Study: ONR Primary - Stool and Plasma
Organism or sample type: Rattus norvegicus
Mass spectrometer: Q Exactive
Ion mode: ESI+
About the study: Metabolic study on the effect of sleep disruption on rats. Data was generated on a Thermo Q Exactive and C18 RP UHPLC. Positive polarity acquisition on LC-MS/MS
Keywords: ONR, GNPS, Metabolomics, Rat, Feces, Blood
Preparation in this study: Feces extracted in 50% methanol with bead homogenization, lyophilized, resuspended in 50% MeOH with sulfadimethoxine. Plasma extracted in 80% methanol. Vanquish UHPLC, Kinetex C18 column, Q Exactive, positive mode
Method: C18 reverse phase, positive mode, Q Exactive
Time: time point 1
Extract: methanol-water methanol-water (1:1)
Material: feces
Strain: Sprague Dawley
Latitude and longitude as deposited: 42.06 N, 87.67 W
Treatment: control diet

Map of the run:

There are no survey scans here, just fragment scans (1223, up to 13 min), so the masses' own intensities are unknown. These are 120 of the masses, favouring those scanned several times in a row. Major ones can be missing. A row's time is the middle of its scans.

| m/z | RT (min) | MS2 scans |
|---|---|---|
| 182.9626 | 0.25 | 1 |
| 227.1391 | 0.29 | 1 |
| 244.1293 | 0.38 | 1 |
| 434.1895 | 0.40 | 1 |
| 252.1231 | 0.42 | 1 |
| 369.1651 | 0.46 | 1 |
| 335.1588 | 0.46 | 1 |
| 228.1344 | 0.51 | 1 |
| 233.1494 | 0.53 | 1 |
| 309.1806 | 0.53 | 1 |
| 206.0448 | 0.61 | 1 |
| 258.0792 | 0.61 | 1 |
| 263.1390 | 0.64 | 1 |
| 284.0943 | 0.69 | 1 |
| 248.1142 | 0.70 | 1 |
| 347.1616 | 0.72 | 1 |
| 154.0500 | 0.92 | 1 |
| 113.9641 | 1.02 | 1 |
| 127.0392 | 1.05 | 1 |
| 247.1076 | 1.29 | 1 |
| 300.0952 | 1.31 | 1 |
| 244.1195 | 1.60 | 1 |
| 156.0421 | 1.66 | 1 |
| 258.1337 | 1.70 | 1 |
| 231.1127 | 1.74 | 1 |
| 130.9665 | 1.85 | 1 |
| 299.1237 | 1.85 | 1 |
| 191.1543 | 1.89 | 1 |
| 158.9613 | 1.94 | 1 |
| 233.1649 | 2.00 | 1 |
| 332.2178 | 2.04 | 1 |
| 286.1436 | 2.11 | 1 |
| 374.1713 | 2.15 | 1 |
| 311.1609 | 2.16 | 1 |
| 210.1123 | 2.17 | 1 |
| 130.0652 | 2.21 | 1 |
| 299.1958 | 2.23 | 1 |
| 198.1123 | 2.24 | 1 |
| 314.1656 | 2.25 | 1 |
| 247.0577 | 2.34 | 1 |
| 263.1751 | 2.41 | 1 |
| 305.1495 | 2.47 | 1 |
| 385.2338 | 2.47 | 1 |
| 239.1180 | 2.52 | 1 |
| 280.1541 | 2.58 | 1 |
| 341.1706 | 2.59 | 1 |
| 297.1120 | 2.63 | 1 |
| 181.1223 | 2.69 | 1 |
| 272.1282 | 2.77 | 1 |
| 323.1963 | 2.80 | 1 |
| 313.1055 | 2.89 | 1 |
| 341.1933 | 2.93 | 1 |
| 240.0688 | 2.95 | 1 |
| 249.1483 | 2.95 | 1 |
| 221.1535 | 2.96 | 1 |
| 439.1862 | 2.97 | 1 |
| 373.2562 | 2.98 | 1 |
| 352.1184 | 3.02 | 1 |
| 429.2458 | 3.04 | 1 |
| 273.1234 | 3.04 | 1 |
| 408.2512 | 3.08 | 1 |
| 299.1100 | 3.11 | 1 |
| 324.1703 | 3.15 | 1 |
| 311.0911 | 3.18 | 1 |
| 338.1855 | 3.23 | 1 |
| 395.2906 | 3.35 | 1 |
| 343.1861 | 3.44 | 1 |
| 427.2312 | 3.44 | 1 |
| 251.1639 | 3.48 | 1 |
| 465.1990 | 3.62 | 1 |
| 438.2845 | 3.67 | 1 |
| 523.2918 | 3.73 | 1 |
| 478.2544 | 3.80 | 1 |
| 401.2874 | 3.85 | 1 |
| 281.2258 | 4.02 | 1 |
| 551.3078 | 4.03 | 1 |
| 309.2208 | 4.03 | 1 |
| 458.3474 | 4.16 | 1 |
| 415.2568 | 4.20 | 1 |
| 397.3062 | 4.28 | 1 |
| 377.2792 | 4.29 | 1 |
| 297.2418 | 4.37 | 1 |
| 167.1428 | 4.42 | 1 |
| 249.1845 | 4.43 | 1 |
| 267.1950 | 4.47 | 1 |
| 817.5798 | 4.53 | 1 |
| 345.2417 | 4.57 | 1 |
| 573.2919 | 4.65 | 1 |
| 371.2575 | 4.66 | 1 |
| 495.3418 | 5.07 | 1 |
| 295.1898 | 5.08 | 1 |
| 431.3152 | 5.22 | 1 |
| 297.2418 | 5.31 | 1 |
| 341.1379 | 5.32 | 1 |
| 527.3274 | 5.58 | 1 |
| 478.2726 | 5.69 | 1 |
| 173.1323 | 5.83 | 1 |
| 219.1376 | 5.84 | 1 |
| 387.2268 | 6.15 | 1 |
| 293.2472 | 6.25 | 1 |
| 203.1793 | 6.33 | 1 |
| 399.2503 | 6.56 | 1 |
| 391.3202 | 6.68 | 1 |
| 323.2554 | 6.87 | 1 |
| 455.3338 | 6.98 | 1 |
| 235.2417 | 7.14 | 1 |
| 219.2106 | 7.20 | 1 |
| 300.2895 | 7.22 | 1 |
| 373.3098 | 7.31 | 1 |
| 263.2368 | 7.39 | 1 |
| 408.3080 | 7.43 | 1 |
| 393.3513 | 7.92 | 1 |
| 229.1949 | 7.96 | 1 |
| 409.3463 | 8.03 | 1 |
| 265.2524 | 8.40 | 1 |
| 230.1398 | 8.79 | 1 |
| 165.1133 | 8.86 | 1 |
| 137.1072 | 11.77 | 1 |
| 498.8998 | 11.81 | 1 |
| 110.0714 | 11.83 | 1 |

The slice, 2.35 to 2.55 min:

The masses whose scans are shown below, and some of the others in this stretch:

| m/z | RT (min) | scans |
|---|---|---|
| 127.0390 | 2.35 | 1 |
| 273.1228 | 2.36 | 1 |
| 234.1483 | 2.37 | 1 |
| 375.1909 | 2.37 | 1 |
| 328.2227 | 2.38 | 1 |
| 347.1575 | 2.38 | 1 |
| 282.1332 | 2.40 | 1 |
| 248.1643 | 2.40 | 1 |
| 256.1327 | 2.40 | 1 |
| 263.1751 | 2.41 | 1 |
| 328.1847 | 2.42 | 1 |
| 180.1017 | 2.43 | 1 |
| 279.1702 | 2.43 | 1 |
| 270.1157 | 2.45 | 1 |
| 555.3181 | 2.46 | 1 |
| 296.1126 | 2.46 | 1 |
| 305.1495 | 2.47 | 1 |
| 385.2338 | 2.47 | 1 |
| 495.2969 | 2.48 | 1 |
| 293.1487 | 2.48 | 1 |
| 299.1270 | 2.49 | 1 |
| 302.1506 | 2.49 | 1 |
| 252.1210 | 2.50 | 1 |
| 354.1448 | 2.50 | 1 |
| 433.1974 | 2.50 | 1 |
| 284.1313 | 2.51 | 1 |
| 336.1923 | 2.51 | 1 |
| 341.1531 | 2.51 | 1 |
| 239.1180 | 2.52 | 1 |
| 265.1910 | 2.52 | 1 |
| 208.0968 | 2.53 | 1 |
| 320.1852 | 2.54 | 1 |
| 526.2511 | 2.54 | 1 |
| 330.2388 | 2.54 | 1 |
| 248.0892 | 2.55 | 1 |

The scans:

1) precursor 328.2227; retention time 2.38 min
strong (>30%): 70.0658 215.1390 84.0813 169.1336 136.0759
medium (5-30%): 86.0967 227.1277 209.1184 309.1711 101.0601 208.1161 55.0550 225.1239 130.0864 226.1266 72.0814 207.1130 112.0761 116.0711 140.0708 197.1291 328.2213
Likely formula C16H29N3O4 ([M+H]+, ion C16H30N3O4+). Confidence 0.95.
Ranked candidates for C16H29N3O4 [M+H]+:
- Ile-Pro-Val, CCC(C)C(N)C(=O)N1CCCC1C(=O)NC(C(=O)O)C(C)C, p=0.09
- Leu-Pro-Val, CC(C)CC(N)C(=O)N1CCCC1C(=O)NC(C(=O)O)C(C)C, p=0.06
- Diprotin B, CC(C)CC(NC(=O)C1CCCN1C(=O)C(N)C(C)C)C(=O)O, p=0.05
- CCC(C)C(NC(=O)C1CCCN1C(=O)C(N)C(C)C)C(=O)O, p=0.03
- other, p=0.77
Fragment ions:
- 55.0550: C4H7+
- 70.0658: C4H8N+
- 72.0814: C4H10N+
- 84.0813: C5H10N+
- 86.0967: C5H12N+
- 101.0601: C5H9O2+
- 112.0761: C6H10NO+
- 116.0711: C5H10NO2+
- 130.0864: C6H12NO2+ (C10H18N2O2 lost)
- 136.0759: C8H10NO+ (C8H20N2O3 lost)
- 140.0708: C7H10NO2+ (C9H20N2O2 lost)
- 169.1336: C9H17N2O+ (C7H13NO3 lost)
- 197.1291: C10H17N2O2+ (C6H13NO2 lost)
- 209.1184: C12H17O3+ (C4H13N3O lost)
- 215.1390: C10H19N2O3+ (C6H11NO lost)
- 225.1239: C11H17N2O3+ (C5H13NO lost)
- 227.1277: C12H19O4+ (C4H11N3 lost)
- 328.2213: C16H30N3O4+ precursor

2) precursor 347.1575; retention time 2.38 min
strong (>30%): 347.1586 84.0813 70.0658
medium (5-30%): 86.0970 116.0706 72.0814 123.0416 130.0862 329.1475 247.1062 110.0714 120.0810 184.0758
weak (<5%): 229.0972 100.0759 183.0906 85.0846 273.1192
The ion is C16H24N2NaO5+. This ion alone may not settle the call. Confidence 0.93.
Fragment ions:
- 70.0658: C4H8N+
- 72.0814: C4H10N+
- 84.0813: C5H10N+
- 86.0970: C5H12N+
- 100.0759: C5H10NO+
- 116.0706: C5H10NO2+
- 120.0810: C8H10N+
- 123.0416: C5H8NaO2+
- 130.0862: C6H12NO2+
- 183.0906: C10H12N2Na+ (C6H12O5 lost)
- 184.0758: C12H10NO+
- 229.0972: C13H13N2O2+
- 247.1062: C11H16N2NaO3+ (C5H8O2 lost)
- 329.1475: C16H22N2NaO4+ (H2O lost)
- 347.1586: C16H24N2NaO5+ precursor

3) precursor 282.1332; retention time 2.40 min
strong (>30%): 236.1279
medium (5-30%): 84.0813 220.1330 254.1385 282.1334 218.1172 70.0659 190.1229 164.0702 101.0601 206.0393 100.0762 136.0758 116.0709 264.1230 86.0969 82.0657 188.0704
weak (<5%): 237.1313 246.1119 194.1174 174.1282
Likely formula C14H19NO5 ([M+H]+, ion C14H20NO5+). Confidence 0.94.
Fragment ions:
- 70.0659: C4H8N+
- 82.0657: C5H8N+
- 84.0813: C5H10N+ (C9H10O5 lost)
- 86.0969: C5H12N+ (C9H8O5 lost)
- 100.0762: C5H10NO+ (C9H10O4 lost)
- 101.0601: C5H9O2+ (C9H11NO3 lost)
- 116.0709: C5H10NO2+ (C9H10O3 lost)
- 136.0758: C8H10NO+ (C6H10O4 lost)
- 164.0702: C9H10NO2+ (C5H10O3 lost)
- 174.1282: C12H16N+ (C2H4O5 lost)
- 188.0704: C11H10NO2+
- 190.1229: C12H16NO+ (C2H4O4 lost)
- 194.1174: C11H16NO2+ (C3H4O3 lost)
- 218.1172: C13H16NO2+ (CH2O2 + H2O lost)
- 220.1330: C13H18NO2+ (CH2O3 lost)
- 236.1279: C13H18NO3+ (CH2O2 lost)
- 246.1119: C14H16NO3+ (2 H2O lost)
- 254.1385: C13H20NO4+ (CO lost)
- 264.1230: C14H18NO4+ (H2O lost)
- 282.1334: C14H20NO5+ precursor

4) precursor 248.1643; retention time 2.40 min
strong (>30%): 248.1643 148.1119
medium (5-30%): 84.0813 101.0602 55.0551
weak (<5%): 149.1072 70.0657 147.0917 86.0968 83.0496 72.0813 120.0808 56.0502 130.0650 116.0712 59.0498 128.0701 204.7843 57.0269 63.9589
The ion is C15H22NO2+. Confidence 1.00.
Fragment ions:
- 55.0551: C4H7+ (C11H15NO2 lost)
- 56.0502: C3H6N+ (C12H16O2 lost)
- 59.0498: C3H7O+ (C12H15NO lost)
- 70.0657: C4H8N+ (C11H14O2 lost)
- 72.0813: C4H10N+ (C11H12O2 lost)
- 83.0496: C5H7O+ (C10H15NO lost)
- 84.0813: C5H10N+ (C10H12O2 lost)
- 86.0968: C5H12N+ (C10H10O2 lost)
- 101.0602: C5H9O2+ (C10H13N lost)
- 116.0712: C5H10NO2+ (C10H12 lost)
- 120.0808: C8H10N+ (C7H12O2 lost)
- 130.0650: C9H8N+ (C6H14O2 lost)
- 148.1119: C10H14N+ (C5H8O2 lost)
- 248.1643: C15H22NO2+ precursor

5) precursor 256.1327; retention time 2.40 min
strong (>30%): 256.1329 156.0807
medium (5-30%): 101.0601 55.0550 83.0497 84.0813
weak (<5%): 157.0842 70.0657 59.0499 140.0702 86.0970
Likely formula C16H18NO2 ([M]+, ion C16H18NO2+). Confidence 0.94. Likely class: Pyridines and derivatives.
Ranked candidates for C16H18NO2 [M]+:
- O=C(O)CCCC[n+]1ccc(-c2ccccc2)cc1 (in silico), p=0.18
- O=C(O)CCCC[n+]1cccc(-c2ccccc2)c1 (in silico), p=0.03
- other, p=0.79
Fragment ions:
- 55.0550: C4H7+
- 70.0657: C4H8N+ (C12H10O2 lost)
- 83.0497: C5H7O+ (C11H11NO lost)
- 84.0813: C5H10N+ (C11H8O2 lost)
- 101.0601: C5H9O2+ (C11H9N lost)
- 156.0807: C11H10N+ (C5H8O2 lost)
- 256.1329: C16H18NO2+ precursor

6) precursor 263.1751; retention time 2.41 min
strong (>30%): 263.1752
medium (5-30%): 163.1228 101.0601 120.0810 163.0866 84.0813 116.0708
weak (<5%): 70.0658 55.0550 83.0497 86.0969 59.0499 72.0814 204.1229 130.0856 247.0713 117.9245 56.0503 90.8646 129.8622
The ion is C15H23N2O2+. Confidence 0.96.
Ranked candidates:
- CN1CCCC1c1ccc[n+](CCCCC(=O)O)c1 as [M]+ (in silico), p=0.10
- 5-hydroxy-1-(4-phenylpiperazin-1-yl)pentan-1-one, O=C(CCCCO)N1CCN(c2ccccc2)CC1 as [M+H]+, p=0.05
- O=C(CCCCO)N1CCCCC1c1cccnc1 as [M+H]+ (in silico), p=0.03
- other, p=0.82
Fragment ions:
- 55.0550: C4H7+
- 70.0658: C4H8N+ (C11H15NO2 lost)
- 83.0497: C5H7O+ (C10H16N2O lost)
- 84.0813: C5H10N+ (C10H13NO2 lost)
- 86.0969: C5H12N+ (C10H11NO2 lost)
- 101.0601: C5H9O2+ (C10H14N2 lost)
- 116.0708: C5H10NO2+ (C10H13N lost)
- 120.0810: C8H10N+ (C7H13NO2 lost)
- 163.0866: C9H11N2O+ (C6H12O lost)
- 163.1228: C10H15N2+ (C5H8O2 lost)
- 263.1752: C15H23N2O2+ precursor

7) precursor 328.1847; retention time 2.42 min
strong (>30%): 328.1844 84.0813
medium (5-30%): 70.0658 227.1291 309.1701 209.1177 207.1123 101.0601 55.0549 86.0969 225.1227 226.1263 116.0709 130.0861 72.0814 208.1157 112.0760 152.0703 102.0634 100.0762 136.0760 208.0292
Low-mass fragments fit 116.0709 C5H10NO2+, 112.0760 C6H10NO+, 101.0601 C5H9O2+, 100.0762 C5H10NO+, 86.0969 C5H12N+, 84.0813 C5H10N+, 72.0814 C4H10N+, 70.0658 C4H8N+, 55.0549 C4H7+.

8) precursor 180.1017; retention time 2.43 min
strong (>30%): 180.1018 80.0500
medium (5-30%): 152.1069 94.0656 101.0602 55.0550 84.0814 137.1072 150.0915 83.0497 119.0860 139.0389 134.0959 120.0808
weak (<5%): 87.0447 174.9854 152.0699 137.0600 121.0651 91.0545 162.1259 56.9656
The ion is C10H14NO2+. Confidence 0.93.
Fragment ions:
- 55.0550: C4H7+ (C6H7NO2 lost)
- 80.0500: C5H6N+ (C5H8O2 lost)
- 83.0497: C5H7O+ (C5H7NO lost)
- 84.0814: C5H10N+ (C5H4O2 lost)
- 87.0447: C4H7O2+ (C6H7N lost)
- 91.0545: C7H7+ (C3H7NO2 lost)
- 94.0656: C6H8N+ (C4H6O2 lost)
- 101.0602: C5H9O2+ (C5H5N lost)
- 119.0860: C9H11+ (CH3NO2 lost)
- 120.0808: C8H10N+ (C2H4O2 lost)
- 121.0651: C8H9O+ (C2H5NO lost)
- 134.0959: C9H12N+ (CH2O2 lost)
- 137.0600: C8H9O2+ (C2H5N lost)
- 150.0915: C9H12NO+ (CH2O lost)
- 152.0699: C8H10NO2+ (C2H4 lost)
- 152.1069: C9H14NO+ (CO lost)
- 180.1018: C10H14NO2+ precursor

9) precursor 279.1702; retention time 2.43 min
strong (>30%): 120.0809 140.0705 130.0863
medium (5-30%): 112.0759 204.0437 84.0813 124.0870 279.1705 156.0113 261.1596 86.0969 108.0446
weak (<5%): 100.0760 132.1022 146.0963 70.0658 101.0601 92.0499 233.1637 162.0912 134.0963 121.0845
The ion is C15H23N2O3+. Confidence 0.99.
Fragment ions:
- 84.0813: C5H10N+ (C10H13NO3 lost)
- 86.0969: C5H12N+ (C10H11NO3 lost)
- 100.0760: C5H10NO+ (C10H13NO2 lost)
- 108.0446: C6H6NO+ (C9H17NO2 lost)
- 112.0759: C6H10NO+ (C9H13NO2 lost)
- 120.0809: C8H10N+ (C7H13NO3 lost)
- 130.0863: C6H12NO2+ (C9H11NO lost)
- 140.0705: C7H10NO2+ (C8H13NO lost)
- 261.1596: C15H21N2O2+ (H2O lost)
- 279.1705: C15H23N2O3+ precursor

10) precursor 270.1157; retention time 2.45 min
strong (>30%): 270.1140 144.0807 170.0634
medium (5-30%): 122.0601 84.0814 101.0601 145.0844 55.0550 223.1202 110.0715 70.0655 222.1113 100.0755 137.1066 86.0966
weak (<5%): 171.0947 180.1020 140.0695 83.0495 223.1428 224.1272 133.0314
Ranked ion formulas (unconfirmed): C13H20NO3S+ 0.59. Top candidate: [M+H]+ of C13H19NO3S. If C13H20NO3S+: assigned product ions: 180.1020 C10H14NO2+, 170.0634 C8H12NOS+, 144.0807 C10H10N+, 122.0601 C7H8NO+, 101.0601 C5H9O2+, 100.0755 C5H10NO+, 86.0966 C5H12N+, 84.0814 C5H10N+, 70.0655 C4H8N+, 55.0550 C4H7+.

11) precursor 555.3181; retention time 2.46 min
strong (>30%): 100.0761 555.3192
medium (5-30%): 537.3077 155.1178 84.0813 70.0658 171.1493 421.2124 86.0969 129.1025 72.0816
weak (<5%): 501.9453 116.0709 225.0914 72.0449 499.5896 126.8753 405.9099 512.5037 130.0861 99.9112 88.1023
Ranked ion formulas (unconfirmed): C30H43N4O6+ 0.12. Losses from the precursor: H2O to 537.3077. Low-mass fragments fit 171.1493 C9H19N2O+, 129.1025 C6H13N2O+, 100.0761 C5H10NO+, 86.0969 C5H12N+, 84.0813 C5H10N+, 70.0658 C4H8N+.

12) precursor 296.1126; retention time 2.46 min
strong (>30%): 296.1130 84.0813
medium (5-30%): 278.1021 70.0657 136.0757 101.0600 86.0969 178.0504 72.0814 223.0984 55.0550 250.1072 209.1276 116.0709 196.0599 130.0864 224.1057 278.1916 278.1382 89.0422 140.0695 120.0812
Likely formula C14H17NO6 ([M+H]+, ion C14H18NO6+). Confidence 0.82.
Fragment ions:
- 55.0550: C4H7+
- 70.0657: C4H8N+
- 72.0814: C4H10N+
- 84.0813: C5H10N+
- 86.0969: C5H12N+
- 101.0600: C5H9O2+ (C9H9NO4 lost)
- 116.0709: C5H10NO2+ (C9H8O4 lost)
- 120.0812: C8H10N+ (C6H8O6 lost)
- 130.0864: C6H12NO2+ (C8H6O4 lost)
- 136.0757: C8H10NO+ (C6H8O5 lost)
- 178.0504: C9H8NO3+ (C5H10O3 lost)
- 196.0599: C9H10NO4+ (C5H8O2 lost)
- 250.1072: C13H16NO4+ (CH2O2 lost)
- 278.1021: C14H16NO5+ (H2O lost)
- 296.1130: C14H18NO6+ precursor

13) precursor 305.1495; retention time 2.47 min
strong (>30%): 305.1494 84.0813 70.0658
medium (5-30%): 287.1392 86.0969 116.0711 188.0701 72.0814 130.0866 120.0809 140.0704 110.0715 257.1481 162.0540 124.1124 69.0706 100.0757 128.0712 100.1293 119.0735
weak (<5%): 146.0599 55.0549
Best ion formula, uncertain: C16H21N2O4+. Confidence 0.65.
Fragment ions:
- 55.0549: C4H7+
- 69.0706: C5H9+
- 70.0658: C4H8N+
- 72.0814: C4H10N+
- 84.0813: C5H10N+
- 86.0969: C5H12N+
- 100.0757: C5H10NO+
- 116.0711: C5H10NO2+ (C11H11NO2 lost)
- 120.0809: C8H10N+ (C8H11NO4 lost)
- 124.1124: C8H14N+ (C8H7NO4 lost)
- 128.0712: C6H10NO2+ (C10H11NO2 lost)
- 130.0866: C6H12NO2+ (C10H9NO2 lost)
- 140.0704: C7H10NO2+ (C9H11NO2 lost)
- 146.0599: C9H8NO+ (C7H13NO3 lost)
- 188.0701: C11H10NO2+ (C5H11NO2 lost)
- 287.1392: C16H19N2O3+ (H2O lost)
- 305.1494: C16H21N2O4+ precursor

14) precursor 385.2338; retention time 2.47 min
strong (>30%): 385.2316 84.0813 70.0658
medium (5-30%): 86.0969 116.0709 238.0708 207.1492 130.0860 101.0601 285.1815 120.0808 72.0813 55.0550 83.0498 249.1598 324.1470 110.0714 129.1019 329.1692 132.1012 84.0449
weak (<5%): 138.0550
Ranked ion formulas (unconfirmed): C19H33N2O6+ 0.09. Low-mass fragments fit 138.0550 C7H8NO2+, 120.0808 C8H10N+, 116.0709 C5H10NO2+, 110.0714 C5H8N3+, 101.0601 C5H9O2+, 86.0969 C5H12N+, 84.0813 C5H10N+, 84.0449 C4H6NO+, 83.0498 C5H7O+, 72.0813 C4H10N+, 70.0658 C4H8N+.

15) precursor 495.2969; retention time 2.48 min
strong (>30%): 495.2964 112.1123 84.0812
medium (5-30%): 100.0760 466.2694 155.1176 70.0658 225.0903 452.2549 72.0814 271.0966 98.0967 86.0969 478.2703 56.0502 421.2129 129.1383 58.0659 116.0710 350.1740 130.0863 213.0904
Likely formula C28H38N4O4 ([M+H]+, ion C28H39N4O4+). Confidence 0.95.
Ranked candidates for C28H38N4O4 [M+H]+:
- O=C1CC2NCCCNCCCCN(CCCN1)C(=O)CCc1ccc(O)c(c1)Oc1ccc2cc1 (in silico), p=0.17
- O=C1CC2NCCCNCCCCN(CCCN1)C(=O)C(Cc1ccc(O)cc1)c1cc2ccc1O (in silico), p=0.03
- other, p=0.80
Fragment ions:
- 56.0502: C3H6N+
- 58.0659: C3H8N+
- 70.0658: C4H8N+
- 72.0814: C4H10N+
- 84.0812: C5H10N+
- 86.0969: C5H12N+
- 98.0967: C6H12N+
- 100.0760: C5H10NO+
- 112.1123: C7H14N+
- 116.0710: C5H10NO2+
- 129.1383: C7H17N2+
- 130.0863: C6H12NO2+
- 155.1176: C8H15N2O+
- 225.0903: C13H11N3O+•
- 271.0966: C16H15O4+
- 350.1740: C20H22N4O2+•
- 421.2129: C25H29N2O4+ (C3H10N2 lost)
- 452.2549: C26H34N3O4+ (C2H5N lost)
- 466.2694: C27H36N3O4+ (CH3N lost)
- 478.2703: C28H36N3O4+ (NH3 lost)
- 495.2964: C28H39N4O4+ precursor

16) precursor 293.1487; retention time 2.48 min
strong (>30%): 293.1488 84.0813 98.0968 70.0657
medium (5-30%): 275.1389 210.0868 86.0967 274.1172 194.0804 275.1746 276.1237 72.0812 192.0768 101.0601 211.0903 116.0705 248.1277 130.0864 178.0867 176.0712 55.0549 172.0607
Likely formula C15H20N2O4 ([M+H]+, ion C15H21N2O4+). Confidence 0.80.
Fragment ions:
- 55.0549: C4H7+
- 70.0657: C4H8N+
- 72.0812: C4H10N+
- 84.0813: C5H10N+
- 86.0967: C5H12N+
- 98.0968: C6H12N+ (C9H9NO4 lost)
- 101.0601: C5H9O2+ (C10H12N2O2 lost)
- 116.0705: C5H10NO2+ (C10H11NO2 lost)
- 130.0864: C6H12NO2+ (C9H9NO2 lost)
- 172.0607: C7H10NO4+ (C8H11N lost)
- 176.0712: C10H10NO2+ (C5H11NO2 lost)
- 178.0867: C10H12NO2+ (C5H9NO2 lost)
- 248.1277: C14H18NO3+ (CH3NO lost)
- 275.1389: C15H19N2O3+ (H2O lost)
- 276.1237: C15H18NO4+ (NH3 lost)
- 293.1488: C15H21N2O4+ precursor

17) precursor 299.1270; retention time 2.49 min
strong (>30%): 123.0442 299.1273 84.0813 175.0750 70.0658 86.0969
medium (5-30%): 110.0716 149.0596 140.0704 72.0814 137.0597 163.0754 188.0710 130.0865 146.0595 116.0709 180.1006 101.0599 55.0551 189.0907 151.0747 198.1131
Low-mass fragments fit 130.0865 C6H12NO2+, 123.0442 C7H7O2+, 116.0709 C5H10NO2+, 110.0716 C5H8N3+, 101.0599 C5H9O2+, 86.0969 C5H12N+, 84.0813 C5H10N+, 72.0814 C4H10N+, 70.0658 C4H8N+.

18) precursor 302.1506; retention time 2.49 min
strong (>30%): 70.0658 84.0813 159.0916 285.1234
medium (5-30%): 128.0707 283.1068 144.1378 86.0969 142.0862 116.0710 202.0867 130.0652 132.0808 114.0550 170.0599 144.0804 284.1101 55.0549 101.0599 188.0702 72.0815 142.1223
Likely trp-pro, NC(Cc1c[nH]c2ccccc12)C(=O)N1CCCC1C(=O)O or a close isomer (C16H19N3O3, [M+H]+). Confidence 0.87.
Fragment ions:
- 55.0549: C4H7+
- 70.0658: C4H8N+
- 72.0815: C4H10N+
- 84.0813: C5H10N+
- 86.0969: C5H12N+
- 101.0599: C5H9O2+
- 114.0550: C5H8NO2+ (C11H12N2O lost)
- 116.0710: C5H10NO2+ (C11H10N2O lost)
- 128.0707: C6H10NO2+ (C10H10N2O lost)
- 130.0652: C9H8N+ (C7H12N2O3 lost)
- 132.0808: C9H10N+ (C7H10N2O3 lost)
- 142.0862: C7H12NO2+ (C9H8N2O lost)
- 142.1223: C8H16NO+ (C8H4N2O2 lost)
- 144.0804: C10H10N+ (C6H10N2O3 lost)
- 159.0916: C10H11N2+ (C6H9NO3 lost)
- 170.0599: C11H8NO+ (C5H12N2O2 lost)
- 188.0702: C11H10NO2+ (C5H10N2O lost)
- 202.0867: C12H12NO2+ (C4H8N2O lost)
- 285.1234: C16H17N2O3+ (NH3 lost)

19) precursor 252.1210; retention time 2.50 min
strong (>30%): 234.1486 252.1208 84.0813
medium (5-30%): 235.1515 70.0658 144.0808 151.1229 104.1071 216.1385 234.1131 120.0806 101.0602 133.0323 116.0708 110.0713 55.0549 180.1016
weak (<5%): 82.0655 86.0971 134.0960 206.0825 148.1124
Low-mass fragments fit 120.0806 C8H10N+, 116.0708 C5H10NO2+, 110.0713 C5H8N3+, 104.1071 C5H14NO+, 101.0602 C5H9O2+, 84.0813 C5H10N+, 70.0658 C4H8N+, 55.0549 C4H7+.

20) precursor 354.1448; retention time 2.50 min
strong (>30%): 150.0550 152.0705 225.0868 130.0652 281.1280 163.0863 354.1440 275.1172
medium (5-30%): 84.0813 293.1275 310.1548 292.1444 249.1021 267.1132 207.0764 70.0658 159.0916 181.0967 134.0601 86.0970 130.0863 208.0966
[M+H]+ of C19H19N3O4; best candidate, uncertain: Cc1ncc(CO)c(C2NC(C(=O)O)Cc3c2[nH]c2ccccc32)c1O. Confidence 0.52.
Ranked candidates for C19H19N3O4 [M+H]+:
- Cc1ncc(CO)c(C2NC(C(=O)O)Cc3c2[nH]c2ccccc32)c1O, p=0.52
- other, p=0.48
Fragment ions:
- 70.0658: C4H8N+
- 84.0813: C5H10N+
- 86.0970: C5H12N+
- 130.0652: C9H8N+
- 130.0863: C6H12NO2+
- 134.0601: C8H8NO+
- 150.0550: C8H8NO2+
- 152.0705: C8H10NO2+
- 159.0916: C10H11N2+ (C9H9NO4 lost)
- 163.0863: C9H11N2O+ (C10H9NO3 lost)
- 181.0967: C9H13N2O2+ (C10H7NO2 lost)
- 207.0764: C10H11N2O3+ (C9H9NO lost)
- 208.0966: C11H14NO3+ (C8H6N2O lost)
- 225.0868: C10H13N2O4+ (C9H7N lost)
- 249.1021: C16H13N2O+ (C3H7NO3 lost)
- 267.1132: C16H15N2O2+ (C3H5NO2 lost)
- 281.1280: C17H17N2O2+ (C2H3NO2 lost)
- 292.1444: C18H18N3O+ (CH2O3 lost)
- 310.1548: C18H20N3O2+ (CO2 lost)
- 354.1440: C19H20N3O4+ precursor

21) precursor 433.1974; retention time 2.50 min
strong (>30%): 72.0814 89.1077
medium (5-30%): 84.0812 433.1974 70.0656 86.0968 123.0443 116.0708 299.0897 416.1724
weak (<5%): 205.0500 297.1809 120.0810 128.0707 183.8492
Ranked ion formulas (unconfirmed): C22H29N2O7+ 0.55; C23H25N6O3+ 0.16. Top candidate: [M+H]+ of C22H28N2O7. If C22H29N2O7+: fragments: 416.1724 C22H26NO7+, 205.0500 C11H9O4+, 123.0443 C7H7O2+, 116.0708 C5H10NO2+, 89.1077 C4H13N2+, 86.0968 C5H12N+, 84.0812 C5H10N+, 72.0814 C4H10N+, 70.0656 C4H8N+.

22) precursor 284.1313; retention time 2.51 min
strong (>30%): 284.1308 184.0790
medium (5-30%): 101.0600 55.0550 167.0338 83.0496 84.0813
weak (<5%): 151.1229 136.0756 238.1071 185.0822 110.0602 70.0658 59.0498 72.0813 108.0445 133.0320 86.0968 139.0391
Ranked ion formulas (unconfirmed): C14H22NO3S+ 0.79. Top candidate: [M+H]+ of C14H21NO3S. If C14H22NO3S+: fragment formulas: 184.0790 C9H14NOS+, 136.0756 C8H10NO+, 110.0602 C6H8NO+, 101.0600 C5H9O2+, 84.0813 C5H10N+, 83.0496 C5H7O+, 70.0658 C4H8N+, 55.0550 C4H7+.

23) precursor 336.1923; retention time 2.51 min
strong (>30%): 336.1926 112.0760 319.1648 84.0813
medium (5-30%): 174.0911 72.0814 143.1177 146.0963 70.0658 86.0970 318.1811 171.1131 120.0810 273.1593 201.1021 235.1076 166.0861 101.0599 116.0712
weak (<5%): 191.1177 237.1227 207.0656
Best ion formula, uncertain: C17H26N3O4+. Confidence 0.50.
Fragment ions:
- 70.0658: C4H8N+
- 72.0814: C4H10N+
- 84.0813: C5H10N+
- 86.0970: C5H12N+
- 101.0599: C5H9O2+
- 112.0760: C6H10NO+
- 116.0712: C5H10NO2+
- 120.0810: C8H10N+
- 143.1177: C7H15N2O+ (C10H11NO3 lost)
- 146.0963: C10H12N+ (C7H14N2O4 lost)
- 166.0861: C9H12NO2+ (C8H14N2O2 lost)
- 171.1131: C8H15N2O2+ (C9H11NO2 lost)
- 174.0911: C11H12NO+ (C6H14N2O3 lost)
- 191.1177: C11H15N2O+ (C6H11NO3 lost)
- 201.1021: C12H13N2O+ (C5H13NO3 lost)
- 207.0656: C11H11O4+ (C6H15N3 lost)
- 235.1076: C12H15N2O3+ (C5H11NO lost)
- 273.1593: C16H21N2O2+ (CH5NO2 lost)
- 318.1811: C17H24N3O3+ (H2O lost)
- 319.1648: C17H23N2O4+ (NH3 lost)
- 336.1926: C17H26N3O4+ precursor

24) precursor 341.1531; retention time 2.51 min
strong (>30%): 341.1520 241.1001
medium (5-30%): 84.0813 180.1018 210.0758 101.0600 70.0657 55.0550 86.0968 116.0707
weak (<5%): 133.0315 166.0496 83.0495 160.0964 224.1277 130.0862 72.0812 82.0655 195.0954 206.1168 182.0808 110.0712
Ranked ion formulas (unconfirmed): C16H25N2O4S+ 0.26. Low-mass fragments fit 116.0707 C5H10NO2+, 110.0712 C5H8N3+, 101.0600 C5H9O2+, 86.0968 C5H12N+, 84.0813 C5H10N+, 83.0495 C5H7O+, 82.0655 C5H8N+, 72.0812 C4H10N+, 70.0657 C4H8N+, 55.0550 C4H7+.

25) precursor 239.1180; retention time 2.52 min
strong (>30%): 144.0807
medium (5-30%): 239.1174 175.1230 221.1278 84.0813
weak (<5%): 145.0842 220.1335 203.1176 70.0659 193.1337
Best ion formula, uncertain: C15H15N2O+. This spectrum alone may not be enough to confirm it. Confidence 0.71.
Fragment ions:
- 84.0813: C5H10N+ (C10H5NO lost)
- 144.0807: C10H10N+ (C5H5NO lost)
- 239.1174: C15H15N2O+ precursor

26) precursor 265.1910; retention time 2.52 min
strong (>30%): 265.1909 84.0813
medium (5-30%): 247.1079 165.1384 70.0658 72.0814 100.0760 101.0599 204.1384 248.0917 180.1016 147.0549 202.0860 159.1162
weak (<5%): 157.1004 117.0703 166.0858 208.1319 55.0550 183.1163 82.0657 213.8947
Best ion formula, uncertain: C15H25N2O2+. Confidence 0.79.
Fragment ions:
- 55.0550: C4H7+
- 70.0658: C4H8N+ (C11H17NO2 lost)
- 72.0814: C4H10N+ (C11H15NO2 lost)
- 82.0657: C5H8N+ (C10H17NO2 lost)
- 84.0813: C5H10N+ (C10H15NO2 lost)
- 100.0760: C5H10NO+ (C10H15NO lost)
- 101.0599: C5H9O2+ (C10H16N2 lost)
- 117.0703: C9H9+ (C6H16N2O2 lost)
- 159.1162: C12H15+ (C3H10N2O2 lost)
- 165.1384: C10H17N2+ (C5H8O2 lost)
- 166.0858: C9H12NO2+ (C6H13N lost)
- 180.1016: C10H14NO2+ (C5H11N lost)
- 183.1163: C14H15+
- 204.1384: C13H18NO+ (C2H7NO lost)
- 265.1909: C15H25N2O2+ precursor

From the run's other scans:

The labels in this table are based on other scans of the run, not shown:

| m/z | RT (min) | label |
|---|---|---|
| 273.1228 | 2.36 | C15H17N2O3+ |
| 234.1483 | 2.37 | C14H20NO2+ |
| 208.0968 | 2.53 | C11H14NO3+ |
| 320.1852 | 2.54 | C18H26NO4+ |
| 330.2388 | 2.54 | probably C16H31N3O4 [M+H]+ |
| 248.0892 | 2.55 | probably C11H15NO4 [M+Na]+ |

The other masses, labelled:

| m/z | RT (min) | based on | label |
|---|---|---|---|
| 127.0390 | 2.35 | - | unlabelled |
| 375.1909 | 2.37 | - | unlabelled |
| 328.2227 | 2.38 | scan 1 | probably C16H29N3O4 [M+H]+ |
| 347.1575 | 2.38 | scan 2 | probably C16H24N2NaO5+ |
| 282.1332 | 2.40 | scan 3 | probably C14H19NO5 [M+H]+ |
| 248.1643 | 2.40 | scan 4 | C15H22NO2+ |
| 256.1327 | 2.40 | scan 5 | probably C16H18NO2 [M]+ |
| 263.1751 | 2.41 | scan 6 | C15H23N2O2+ |
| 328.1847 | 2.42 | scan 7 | unlabelled |
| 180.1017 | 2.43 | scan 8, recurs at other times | C10H14NO2+ (perhaps background, or a peak's tail) |
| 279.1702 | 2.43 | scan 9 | C15H23N2O3+ |
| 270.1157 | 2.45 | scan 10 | unlabelled |
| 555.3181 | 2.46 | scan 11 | unlabelled |
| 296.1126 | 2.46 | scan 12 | probably C14H17NO6 [M+H]+ |
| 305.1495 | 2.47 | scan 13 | tentatively C16H21N2O4+ |
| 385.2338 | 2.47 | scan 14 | unlabelled |
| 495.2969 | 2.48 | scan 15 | probably C28H38N4O4 [M+H]+ |
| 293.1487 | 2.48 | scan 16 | probably C15H20N2O4 [M+H]+ |
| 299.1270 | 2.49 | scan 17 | unlabelled |
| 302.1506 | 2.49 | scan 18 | likely trp-pro or an isomer, C16H19N3O3 [M+H]+ |
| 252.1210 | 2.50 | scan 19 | unlabelled |
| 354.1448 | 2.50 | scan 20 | tentatively Cc1ncc(CO)c(C2NC(C(=O)O)Cc3c2[nH]c2ccccc32)c1O, C19H19N3O4 [M+H]+ |
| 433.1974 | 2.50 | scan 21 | unlabelled |
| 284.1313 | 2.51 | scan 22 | unlabelled |
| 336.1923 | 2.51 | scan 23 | tentatively C17H26N3O4+ |
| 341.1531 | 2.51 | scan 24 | unlabelled |
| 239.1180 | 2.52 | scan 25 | tentatively C15H15N2O+ |
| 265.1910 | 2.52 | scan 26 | tentatively C15H25N2O2+ |
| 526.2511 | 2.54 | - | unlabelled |